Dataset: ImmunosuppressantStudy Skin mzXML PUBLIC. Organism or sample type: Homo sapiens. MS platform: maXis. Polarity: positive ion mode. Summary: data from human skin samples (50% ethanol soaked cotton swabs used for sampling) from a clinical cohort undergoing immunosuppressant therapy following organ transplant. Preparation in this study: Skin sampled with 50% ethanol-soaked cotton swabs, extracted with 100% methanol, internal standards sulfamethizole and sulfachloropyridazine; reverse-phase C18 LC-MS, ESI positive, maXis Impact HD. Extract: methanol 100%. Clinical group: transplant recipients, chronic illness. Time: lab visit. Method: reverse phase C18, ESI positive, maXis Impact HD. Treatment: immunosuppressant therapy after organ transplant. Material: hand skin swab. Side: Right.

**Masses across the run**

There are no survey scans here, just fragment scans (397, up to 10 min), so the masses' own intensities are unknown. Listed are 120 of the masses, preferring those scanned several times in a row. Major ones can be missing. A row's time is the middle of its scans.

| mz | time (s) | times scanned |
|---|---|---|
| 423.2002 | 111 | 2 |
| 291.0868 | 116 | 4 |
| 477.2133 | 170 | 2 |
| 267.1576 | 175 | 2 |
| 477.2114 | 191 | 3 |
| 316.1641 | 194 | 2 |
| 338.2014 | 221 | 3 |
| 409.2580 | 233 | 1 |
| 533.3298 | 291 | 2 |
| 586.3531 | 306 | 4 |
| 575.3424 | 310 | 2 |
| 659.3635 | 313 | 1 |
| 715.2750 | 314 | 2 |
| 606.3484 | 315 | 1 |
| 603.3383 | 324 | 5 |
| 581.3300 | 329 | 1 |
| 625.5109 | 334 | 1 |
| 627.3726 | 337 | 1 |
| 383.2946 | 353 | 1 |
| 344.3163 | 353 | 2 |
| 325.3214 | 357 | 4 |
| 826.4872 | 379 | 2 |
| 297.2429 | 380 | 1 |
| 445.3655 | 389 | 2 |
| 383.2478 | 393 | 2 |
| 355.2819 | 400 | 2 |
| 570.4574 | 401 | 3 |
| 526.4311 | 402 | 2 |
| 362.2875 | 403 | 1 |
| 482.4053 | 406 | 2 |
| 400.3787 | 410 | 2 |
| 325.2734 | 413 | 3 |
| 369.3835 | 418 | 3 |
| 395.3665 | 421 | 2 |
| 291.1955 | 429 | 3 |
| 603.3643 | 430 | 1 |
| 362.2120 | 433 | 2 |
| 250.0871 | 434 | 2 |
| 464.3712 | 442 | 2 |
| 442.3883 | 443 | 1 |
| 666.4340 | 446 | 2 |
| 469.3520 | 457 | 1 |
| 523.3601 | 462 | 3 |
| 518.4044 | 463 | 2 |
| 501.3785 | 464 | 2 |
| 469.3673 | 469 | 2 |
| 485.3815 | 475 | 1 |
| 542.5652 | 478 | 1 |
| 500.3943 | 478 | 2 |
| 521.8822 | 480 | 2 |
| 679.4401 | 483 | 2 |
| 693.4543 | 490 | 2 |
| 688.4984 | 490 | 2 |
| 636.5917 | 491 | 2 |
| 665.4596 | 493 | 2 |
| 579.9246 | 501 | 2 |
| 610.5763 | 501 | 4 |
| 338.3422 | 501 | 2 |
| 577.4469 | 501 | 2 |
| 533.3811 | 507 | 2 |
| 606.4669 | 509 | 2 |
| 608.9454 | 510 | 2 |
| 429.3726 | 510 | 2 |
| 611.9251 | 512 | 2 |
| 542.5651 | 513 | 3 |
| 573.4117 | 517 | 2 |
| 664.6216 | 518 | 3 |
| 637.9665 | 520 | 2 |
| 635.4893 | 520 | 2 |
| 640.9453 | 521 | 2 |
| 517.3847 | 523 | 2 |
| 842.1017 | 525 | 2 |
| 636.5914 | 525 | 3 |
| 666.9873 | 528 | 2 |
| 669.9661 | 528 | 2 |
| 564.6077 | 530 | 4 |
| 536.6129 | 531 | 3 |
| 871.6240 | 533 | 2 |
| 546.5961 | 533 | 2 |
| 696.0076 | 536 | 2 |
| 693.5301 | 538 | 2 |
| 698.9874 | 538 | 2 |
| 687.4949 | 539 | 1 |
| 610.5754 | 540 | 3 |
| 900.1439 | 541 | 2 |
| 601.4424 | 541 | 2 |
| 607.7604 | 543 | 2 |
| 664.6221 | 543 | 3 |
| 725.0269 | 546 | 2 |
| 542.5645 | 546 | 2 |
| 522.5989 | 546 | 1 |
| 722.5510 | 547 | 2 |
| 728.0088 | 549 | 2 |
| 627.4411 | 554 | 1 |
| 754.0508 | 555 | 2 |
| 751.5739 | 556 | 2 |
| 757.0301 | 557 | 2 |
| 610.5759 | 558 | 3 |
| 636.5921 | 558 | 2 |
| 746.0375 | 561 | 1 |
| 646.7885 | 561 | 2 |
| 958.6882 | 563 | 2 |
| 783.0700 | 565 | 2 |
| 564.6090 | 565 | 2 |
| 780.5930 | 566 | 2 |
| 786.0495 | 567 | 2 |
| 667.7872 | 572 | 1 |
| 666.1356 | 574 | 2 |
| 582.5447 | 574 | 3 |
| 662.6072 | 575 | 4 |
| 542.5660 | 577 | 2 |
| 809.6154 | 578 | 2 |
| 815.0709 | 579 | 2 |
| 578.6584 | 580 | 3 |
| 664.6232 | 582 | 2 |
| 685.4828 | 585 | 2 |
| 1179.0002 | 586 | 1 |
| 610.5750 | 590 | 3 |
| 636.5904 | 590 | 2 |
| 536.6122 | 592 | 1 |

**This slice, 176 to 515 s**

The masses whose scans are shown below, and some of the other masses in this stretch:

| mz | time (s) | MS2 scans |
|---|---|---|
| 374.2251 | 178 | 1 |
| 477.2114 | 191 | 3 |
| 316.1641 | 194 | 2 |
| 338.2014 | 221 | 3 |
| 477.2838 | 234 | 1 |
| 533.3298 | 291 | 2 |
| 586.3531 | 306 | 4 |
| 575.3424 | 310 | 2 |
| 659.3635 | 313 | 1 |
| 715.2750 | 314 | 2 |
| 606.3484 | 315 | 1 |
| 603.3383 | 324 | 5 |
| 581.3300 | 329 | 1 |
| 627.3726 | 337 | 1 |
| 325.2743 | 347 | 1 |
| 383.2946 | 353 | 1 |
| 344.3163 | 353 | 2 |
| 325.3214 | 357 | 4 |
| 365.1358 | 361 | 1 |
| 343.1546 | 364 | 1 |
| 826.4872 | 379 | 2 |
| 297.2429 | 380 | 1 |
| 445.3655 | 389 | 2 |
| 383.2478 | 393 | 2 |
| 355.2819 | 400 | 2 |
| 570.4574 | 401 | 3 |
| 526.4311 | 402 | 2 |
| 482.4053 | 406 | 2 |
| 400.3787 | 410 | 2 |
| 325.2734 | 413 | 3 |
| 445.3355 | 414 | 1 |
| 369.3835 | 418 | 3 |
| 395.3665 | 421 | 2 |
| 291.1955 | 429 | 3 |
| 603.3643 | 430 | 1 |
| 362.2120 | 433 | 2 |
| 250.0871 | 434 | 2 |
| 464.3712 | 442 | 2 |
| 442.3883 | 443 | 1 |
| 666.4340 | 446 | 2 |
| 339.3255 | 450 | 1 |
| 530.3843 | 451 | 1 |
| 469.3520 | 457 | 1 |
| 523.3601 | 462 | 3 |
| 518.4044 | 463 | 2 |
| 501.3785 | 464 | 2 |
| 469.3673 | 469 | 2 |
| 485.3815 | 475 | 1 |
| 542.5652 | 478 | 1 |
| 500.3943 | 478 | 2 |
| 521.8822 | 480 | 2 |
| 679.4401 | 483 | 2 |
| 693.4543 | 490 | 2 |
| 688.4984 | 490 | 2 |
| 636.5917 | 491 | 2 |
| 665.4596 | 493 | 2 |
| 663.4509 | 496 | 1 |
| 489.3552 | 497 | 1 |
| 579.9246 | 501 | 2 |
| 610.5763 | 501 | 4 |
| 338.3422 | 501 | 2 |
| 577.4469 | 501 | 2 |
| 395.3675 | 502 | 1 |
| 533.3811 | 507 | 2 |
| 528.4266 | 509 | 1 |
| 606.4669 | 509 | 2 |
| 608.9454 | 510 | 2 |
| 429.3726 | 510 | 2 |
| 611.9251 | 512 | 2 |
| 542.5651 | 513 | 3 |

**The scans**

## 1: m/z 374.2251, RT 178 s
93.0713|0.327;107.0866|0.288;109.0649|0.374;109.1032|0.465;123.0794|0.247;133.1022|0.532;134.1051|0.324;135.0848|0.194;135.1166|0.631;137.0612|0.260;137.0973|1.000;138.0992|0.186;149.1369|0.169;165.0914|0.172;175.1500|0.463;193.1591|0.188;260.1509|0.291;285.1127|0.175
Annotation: By mass alone: 135.1166 C10H15+, 133.1022 C10H13+, 107.0866 C8H11+.

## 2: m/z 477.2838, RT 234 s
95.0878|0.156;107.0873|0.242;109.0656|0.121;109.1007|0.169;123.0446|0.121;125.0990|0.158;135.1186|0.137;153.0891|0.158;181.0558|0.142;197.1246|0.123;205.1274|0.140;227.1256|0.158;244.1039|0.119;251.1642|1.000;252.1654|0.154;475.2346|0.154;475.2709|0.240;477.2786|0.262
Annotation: Tentative composition C27H41O7+.

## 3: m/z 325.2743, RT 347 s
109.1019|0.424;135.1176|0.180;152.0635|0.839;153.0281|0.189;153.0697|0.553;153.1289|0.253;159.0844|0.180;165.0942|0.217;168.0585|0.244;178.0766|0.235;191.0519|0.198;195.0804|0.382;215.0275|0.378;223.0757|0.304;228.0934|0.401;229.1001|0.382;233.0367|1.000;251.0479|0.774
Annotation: Tentative composition C20H37O3+. The call may need more than this one scan.

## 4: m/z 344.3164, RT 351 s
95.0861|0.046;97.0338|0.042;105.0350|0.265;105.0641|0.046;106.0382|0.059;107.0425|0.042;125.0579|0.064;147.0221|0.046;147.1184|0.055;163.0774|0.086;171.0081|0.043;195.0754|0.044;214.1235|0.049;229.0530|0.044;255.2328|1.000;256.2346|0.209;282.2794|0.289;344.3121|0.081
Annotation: Ion formula C20H42NO3+; adduct and structure open.
Peak assignments: 344.3121 precursor; 282.2794 C18H36NO+ (loss of C2H6O2); 255.2328 C16H31O2+ (loss of C4H11NO); 95.0861 C7H11+

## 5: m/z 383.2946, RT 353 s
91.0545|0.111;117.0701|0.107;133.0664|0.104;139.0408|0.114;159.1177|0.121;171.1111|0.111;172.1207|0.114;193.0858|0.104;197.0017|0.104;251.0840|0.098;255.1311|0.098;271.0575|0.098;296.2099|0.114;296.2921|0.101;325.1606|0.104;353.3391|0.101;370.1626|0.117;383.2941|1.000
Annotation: Tentative composition C26H39O2+.

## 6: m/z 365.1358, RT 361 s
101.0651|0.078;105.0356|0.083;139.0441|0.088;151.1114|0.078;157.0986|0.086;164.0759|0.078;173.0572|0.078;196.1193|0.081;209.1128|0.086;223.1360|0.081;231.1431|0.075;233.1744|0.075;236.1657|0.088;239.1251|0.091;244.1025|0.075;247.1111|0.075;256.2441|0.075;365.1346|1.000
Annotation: Ion formula C20H22NaO5+; adduct and structure open. This ion alone may not settle the call.

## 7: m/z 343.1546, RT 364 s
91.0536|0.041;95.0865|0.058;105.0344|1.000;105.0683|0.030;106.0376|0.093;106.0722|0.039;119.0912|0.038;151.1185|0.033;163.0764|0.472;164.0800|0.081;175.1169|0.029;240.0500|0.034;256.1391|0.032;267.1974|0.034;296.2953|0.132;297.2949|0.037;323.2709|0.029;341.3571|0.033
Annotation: Tentatively Di(propylene glycol) dibenzoate, CC(COCC(C)OC(=O)c1ccccc1)OC(=O)c1ccccc1 or a related isomer (C20H22O5, [M+H]+). A better scan would help confirm this.
Peak assignments: 163.0764 C10H11O2+; 105.0344 C7H5O+; 95.0865 C7H11+; 91.0536 C7H7+
Ranked candidates for C20H22O5 [M+H]+: Di(propylene glycol) dibenzoate, CC(COCC(C)OC(=O)c1ccccc1)OC(=O)c1ccccc1 0.36; 3-(2-benzoyloxypropoxy)propyl benzoate, CC(COCCCOC(=O)c1ccccc1)OC(=O)c1ccccc1 0.12; 2-(2-benzoyloxypropoxy)propyl benzoate, CC(COC(=O)c1ccccc1)OCC(C)OC(=O)c1ccccc1 0.06; not listed 0.46

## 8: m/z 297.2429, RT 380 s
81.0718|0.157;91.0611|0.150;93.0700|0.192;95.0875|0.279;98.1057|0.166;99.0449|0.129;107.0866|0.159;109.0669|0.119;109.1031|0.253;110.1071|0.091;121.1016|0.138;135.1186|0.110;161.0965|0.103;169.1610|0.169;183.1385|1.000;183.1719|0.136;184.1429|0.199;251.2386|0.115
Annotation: Ion formula C18H33O3+; adduct and structure open.

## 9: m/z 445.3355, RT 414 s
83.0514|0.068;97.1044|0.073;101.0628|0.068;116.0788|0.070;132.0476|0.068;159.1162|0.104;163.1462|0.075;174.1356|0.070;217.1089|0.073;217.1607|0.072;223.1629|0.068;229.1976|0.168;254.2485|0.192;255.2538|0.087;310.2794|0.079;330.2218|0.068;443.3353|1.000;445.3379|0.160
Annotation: By mass alone: 159.1162 C12H15+.

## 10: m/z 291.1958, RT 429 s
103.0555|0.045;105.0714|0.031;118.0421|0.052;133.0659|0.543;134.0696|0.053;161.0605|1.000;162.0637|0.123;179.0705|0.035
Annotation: Tentative composition C18H27O3+. The call may need more than this one scan.
Peak assignments: 161.0605 C10H9O2+

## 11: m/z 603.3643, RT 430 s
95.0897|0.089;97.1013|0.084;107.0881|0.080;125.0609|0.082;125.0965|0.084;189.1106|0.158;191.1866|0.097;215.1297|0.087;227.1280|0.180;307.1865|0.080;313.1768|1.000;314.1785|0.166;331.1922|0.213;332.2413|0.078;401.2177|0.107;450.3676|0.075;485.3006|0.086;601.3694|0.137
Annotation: Ion formula C36H52NaO6+; adduct and structure open. A better scan would help confirm this.
Peak assignments: 485.3006 C31H42NaO3+; 331.1922 C20H27O4+; 313.1768 C18H26NaO3+; 307.1865 C16H28NaO4+; 227.1280 C12H19O4+; 125.0965 C8H13O+; 97.1013 C7H13+

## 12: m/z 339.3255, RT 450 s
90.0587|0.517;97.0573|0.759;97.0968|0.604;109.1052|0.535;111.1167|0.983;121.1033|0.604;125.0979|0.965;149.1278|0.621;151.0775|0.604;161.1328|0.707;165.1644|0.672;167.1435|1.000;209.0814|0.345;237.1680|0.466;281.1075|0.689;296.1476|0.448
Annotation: Tentatively the lipid FA 22:1 (C22H42O2, [M+H]+). Much of the strong signal is not assigned to this ion.

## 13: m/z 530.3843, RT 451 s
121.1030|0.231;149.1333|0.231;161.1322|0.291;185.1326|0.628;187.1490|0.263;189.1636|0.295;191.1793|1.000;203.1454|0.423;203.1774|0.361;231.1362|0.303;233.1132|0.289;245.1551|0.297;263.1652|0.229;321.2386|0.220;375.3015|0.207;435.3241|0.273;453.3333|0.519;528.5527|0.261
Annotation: Ion formula C32H52NO5+; adduct and structure open.
Peak assignments: 435.3241 C30H43O2+; 263.1652 C16H23O3+; 245.1551 C16H21O2+; 191.1793 C14H23+; 189.1636 C14H21+; 187.1490 C14H19+; 185.1326 C14H17+; 161.1322 C12H17+; 149.1333 C11H17+

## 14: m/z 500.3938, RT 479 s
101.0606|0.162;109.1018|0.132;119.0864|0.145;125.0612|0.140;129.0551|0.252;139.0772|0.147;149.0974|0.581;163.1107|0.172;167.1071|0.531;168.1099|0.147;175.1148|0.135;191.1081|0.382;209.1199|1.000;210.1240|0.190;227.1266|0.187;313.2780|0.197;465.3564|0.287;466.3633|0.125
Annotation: Ion formula C28H54NO6+; adduct and structure open.
Peak assignments: 466.3633 C28H50O5+•; 465.3564 C28H49O5+ (loss of H2O + NH3); 227.1266 C12H19O4+; 209.1199 C15H15N+•; 167.1071 C10H15O2+; 129.0551 C6H9O3+; 119.0864 C9H11+; 109.1018 C8H13+; 101.0606 C5H9O2+

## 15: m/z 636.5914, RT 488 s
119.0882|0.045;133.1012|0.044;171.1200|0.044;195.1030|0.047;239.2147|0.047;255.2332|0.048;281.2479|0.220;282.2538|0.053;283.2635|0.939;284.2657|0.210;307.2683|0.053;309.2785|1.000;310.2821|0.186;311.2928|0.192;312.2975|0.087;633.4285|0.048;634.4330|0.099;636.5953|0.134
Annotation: C40H78NO4+; most likely C40H78NO4 as [M]+. No structure assigned. Class: Fatty Acyls.
Peak assignments: 636.5953 precursor; 311.2928 C20H39O2+; 309.2785 C20H37O2+; 283.2635 C18H35O2+; 281.2479 C18H33O2+; 255.2332 C16H31O2+; 133.1012 C10H13+
Ranked candidates for C40H78NO4 [M]+: CCCCCCCCC=CCCCCCCCC(=O)OCC[N+](C)(C)CCOC(=O)CCCCCCCCCCCCCCC (in silico) 0.21; not listed 0.79

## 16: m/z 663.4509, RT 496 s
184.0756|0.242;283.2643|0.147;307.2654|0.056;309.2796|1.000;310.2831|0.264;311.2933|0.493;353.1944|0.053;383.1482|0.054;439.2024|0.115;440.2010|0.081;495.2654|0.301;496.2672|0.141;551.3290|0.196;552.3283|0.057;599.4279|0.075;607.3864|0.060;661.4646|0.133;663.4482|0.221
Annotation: Ion formula C42H64O4P+; adduct and structure open. A better scan would help confirm this.

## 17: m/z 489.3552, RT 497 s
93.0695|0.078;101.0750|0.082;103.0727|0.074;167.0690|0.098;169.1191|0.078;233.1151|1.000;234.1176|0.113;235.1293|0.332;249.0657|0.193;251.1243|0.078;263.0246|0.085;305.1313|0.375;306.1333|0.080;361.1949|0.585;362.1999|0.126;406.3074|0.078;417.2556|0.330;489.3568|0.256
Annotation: Tentative composition C28H50NaO5+.

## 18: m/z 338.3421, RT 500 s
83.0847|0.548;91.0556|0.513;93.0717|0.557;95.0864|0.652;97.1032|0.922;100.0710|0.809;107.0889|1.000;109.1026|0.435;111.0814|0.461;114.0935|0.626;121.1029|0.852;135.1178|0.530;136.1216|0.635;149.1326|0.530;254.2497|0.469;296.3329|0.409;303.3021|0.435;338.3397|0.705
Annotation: Tentative composition C22H44NO+. A better scan would help confirm this. Much of the strong signal is not assigned to this ion.

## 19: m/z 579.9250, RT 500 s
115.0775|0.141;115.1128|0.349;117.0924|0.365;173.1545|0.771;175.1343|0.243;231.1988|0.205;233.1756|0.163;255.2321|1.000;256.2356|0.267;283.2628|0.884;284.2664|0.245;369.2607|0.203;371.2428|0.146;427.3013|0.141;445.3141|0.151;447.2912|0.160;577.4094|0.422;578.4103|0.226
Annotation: By mass alone: 173.1545 C10H21O2+, 115.1128 C7H15O+.

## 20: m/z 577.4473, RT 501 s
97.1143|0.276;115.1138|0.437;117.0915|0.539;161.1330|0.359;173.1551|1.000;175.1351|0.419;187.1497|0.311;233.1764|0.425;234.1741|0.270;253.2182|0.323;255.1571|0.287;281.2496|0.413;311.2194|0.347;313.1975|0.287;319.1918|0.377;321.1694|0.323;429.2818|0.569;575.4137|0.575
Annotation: Tentative composition C35H61O6+. A better scan would help confirm this.

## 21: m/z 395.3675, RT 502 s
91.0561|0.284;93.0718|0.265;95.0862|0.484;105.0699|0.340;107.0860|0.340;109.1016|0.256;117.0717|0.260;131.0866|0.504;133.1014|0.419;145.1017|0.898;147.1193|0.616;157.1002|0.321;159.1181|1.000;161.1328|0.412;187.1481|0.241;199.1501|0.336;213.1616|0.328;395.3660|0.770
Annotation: Tentative composition C29H47+.

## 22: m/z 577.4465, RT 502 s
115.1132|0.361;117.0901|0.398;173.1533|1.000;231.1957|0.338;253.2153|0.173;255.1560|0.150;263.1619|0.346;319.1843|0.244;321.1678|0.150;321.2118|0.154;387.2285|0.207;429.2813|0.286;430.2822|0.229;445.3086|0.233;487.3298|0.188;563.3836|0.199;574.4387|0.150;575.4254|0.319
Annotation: Tentative composition C35H61O6+.

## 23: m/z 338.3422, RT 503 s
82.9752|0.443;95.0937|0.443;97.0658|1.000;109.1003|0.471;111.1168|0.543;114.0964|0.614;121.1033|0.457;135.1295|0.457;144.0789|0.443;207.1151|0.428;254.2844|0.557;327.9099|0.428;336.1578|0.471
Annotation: C22H44NO+; most likely C22H43NO as [M+H]+. No structure assigned. Much of the strong signal is not assigned to this ion.

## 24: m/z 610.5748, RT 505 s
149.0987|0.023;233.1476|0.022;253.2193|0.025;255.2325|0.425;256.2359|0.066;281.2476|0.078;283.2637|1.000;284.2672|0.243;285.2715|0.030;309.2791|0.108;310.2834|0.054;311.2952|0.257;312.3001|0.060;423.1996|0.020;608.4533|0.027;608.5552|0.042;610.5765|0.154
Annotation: Tentative composition C38H76NO4+.
Peak assignments: 610.5765 precursor; 311.2952 C20H39O2+; 309.2791 C20H37O2+; 283.2637 C18H35O2+; 281.2476 C18H33O2+; 255.2325 C16H31O2+
Ranked candidates for C38H76NO4 [M]+: bis(2-hexadecanoyloxyethyl)-dimethylazanium, CCCCCCCCCCCCCCCC(=O)OCC[N+](C)(C)CCOC(=O)CCCCCCCCCCCCCCC 0.19; not listed 0.81

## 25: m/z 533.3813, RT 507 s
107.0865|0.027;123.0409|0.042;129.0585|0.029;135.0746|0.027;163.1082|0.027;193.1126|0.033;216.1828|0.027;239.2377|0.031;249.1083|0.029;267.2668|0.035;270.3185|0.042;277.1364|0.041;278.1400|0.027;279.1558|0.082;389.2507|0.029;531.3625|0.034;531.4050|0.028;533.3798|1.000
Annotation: Ion formula C30H54NaO6+; adduct and structure open. This ion alone may not settle the call.

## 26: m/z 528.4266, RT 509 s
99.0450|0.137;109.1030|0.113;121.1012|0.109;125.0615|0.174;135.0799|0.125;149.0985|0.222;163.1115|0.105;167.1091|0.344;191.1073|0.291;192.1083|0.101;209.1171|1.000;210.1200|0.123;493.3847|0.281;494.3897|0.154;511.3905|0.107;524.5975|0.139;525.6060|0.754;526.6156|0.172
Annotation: Tentative composition C30H58NO6+.

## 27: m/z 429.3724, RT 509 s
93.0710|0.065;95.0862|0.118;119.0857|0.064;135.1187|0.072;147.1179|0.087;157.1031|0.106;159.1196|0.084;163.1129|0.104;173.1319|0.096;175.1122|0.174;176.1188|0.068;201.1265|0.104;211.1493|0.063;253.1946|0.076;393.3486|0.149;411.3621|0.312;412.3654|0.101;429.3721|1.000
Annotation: C29H49O2+; most likely C29H48O2 as [M+H]+. No structure assigned.
Peak assignments: 429.3721 precursor; 411.3621 C29H47O+ (loss of H2O); 211.1493 C16H19+; 201.1265 C14H17O+; 176.1188 C12H16O+•; 175.1122 C12H15O+; 173.1319 C13H17+; 147.1179 C11H15+; 119.0857 C9H11+; 95.0862 C7H11+; 93.0710 C7H9+
Ranked candidates for C29H48O2 [M+H]+: CCC(CCC(C)C1CCC2C3C(=O)C=C4CC(O)CCC4(C)C3CCC12C)C(C)C 0.24; 6alpha-hydroxystigmast-4-en-3-one, CCC(CCC(C)C1CCC2C3CC(O)C4=CC(=O)CCC4(C)C3CCC12C)C(C)C 0.10; CCC(CCC(C)C1CCC2C3C(C=O)=C4CC(O)CCC4(C)C3CCC12C)C(C)C 0.05; not listed 0.61

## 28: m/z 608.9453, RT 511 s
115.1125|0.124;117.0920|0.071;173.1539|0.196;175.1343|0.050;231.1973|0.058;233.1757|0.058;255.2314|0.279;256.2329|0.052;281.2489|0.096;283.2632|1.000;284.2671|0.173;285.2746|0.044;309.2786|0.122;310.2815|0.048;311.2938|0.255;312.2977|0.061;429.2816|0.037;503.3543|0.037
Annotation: By mass alone: 117.0920 C6H13O2+, 115.1125 C7H15O+.

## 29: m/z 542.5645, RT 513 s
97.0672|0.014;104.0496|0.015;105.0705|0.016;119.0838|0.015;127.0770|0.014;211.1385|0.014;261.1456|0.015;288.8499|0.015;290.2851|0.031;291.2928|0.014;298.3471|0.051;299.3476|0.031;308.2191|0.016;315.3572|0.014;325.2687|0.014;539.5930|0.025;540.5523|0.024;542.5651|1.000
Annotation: Tentative composition C38H72N+. A better scan would help confirm this.

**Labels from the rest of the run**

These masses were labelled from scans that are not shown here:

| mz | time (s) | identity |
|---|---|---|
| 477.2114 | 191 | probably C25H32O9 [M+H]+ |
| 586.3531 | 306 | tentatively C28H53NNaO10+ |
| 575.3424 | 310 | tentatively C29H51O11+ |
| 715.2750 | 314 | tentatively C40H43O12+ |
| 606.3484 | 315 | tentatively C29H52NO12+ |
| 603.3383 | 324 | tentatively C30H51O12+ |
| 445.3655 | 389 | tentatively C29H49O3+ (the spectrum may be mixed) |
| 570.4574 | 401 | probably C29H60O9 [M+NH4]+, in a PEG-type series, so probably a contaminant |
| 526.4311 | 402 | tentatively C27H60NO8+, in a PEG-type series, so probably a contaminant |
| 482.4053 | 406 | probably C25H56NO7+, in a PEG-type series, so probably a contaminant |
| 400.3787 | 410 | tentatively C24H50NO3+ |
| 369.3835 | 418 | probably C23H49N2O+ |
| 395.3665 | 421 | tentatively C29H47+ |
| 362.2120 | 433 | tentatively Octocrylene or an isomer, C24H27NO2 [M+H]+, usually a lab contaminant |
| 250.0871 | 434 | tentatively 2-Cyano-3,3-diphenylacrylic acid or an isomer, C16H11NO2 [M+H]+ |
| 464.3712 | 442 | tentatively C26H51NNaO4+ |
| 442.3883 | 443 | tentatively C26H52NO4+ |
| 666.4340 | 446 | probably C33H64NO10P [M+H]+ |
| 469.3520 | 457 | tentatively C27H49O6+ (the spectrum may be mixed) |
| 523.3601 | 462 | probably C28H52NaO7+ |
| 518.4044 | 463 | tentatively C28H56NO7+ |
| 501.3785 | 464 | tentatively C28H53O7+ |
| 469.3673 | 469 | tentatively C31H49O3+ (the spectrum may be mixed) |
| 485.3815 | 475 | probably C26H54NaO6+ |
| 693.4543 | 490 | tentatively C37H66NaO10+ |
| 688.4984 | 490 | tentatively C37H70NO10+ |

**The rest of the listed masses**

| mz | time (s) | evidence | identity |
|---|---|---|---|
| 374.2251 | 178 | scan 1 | unassigned |
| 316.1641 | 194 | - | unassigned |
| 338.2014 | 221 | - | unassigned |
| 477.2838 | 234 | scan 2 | tentatively C27H41O7+ |
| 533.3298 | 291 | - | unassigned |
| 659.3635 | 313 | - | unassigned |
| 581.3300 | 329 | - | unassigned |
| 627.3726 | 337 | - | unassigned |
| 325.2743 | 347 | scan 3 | tentatively C20H37O3+ |
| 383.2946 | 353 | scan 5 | tentatively C26H39O2+ |
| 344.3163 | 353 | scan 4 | C20H42NO3+ |
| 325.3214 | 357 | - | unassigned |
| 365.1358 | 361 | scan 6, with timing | probably [M+Na]+ of the molecule that gives 343.1546 (tentatively Di(propylene glycol) dibenzoate or an isomer), usually a lab contaminant |
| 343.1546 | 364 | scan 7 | tentatively Di(propylene glycol) dibenzoate or an isomer, C20H22O5 [M+H]+, usually a lab contaminant |
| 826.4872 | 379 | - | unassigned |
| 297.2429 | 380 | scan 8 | probably C18H33O3+ |
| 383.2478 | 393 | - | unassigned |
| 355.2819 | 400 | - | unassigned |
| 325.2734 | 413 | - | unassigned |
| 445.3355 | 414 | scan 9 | unassigned |
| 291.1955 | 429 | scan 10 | tentatively C18H27O3+ |
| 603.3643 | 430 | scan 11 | probably C36H52NaO6+ |
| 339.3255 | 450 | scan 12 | tentatively FA 22:1, C22H42O2 [M+H]+ (the spectrum may be mixed) |
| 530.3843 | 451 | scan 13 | C32H52NO5+ |
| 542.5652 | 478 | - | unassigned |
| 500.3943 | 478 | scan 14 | C28H54NO6+ |
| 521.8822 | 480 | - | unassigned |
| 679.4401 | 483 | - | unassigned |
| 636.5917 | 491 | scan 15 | probably C40H78NO4 [M]+ |
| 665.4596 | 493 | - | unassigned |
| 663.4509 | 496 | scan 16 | probably C42H64O4P+ |
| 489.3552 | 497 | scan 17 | tentatively C28H50NaO5+ |
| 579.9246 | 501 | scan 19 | unassigned |
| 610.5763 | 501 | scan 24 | tentatively C38H76NO4+ |
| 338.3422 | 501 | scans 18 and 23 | probably C22H43NO [M+H]+ (the spectrum may be mixed) |
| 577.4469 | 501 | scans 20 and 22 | tentatively C35H61O6+ |
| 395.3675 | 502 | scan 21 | tentatively C29H47+ |
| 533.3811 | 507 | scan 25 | probably C30H54NaO6+ |
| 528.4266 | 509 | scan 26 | tentatively C30H58NO6+ |
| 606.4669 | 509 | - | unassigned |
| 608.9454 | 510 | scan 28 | unassigned |
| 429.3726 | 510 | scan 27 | probably C29H48O2 [M+H]+ |
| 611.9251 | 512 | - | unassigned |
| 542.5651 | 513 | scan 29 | tentatively C38H72N+ |

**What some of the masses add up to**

- At 364 s, 2 masses probably come from one molecule, tentatively Di(propylene glycol) dibenzoate or an isomer (C20H22O5), usually a lab contaminant: 343.1546 [M+H]+ and 365.1358 [M+Na]+.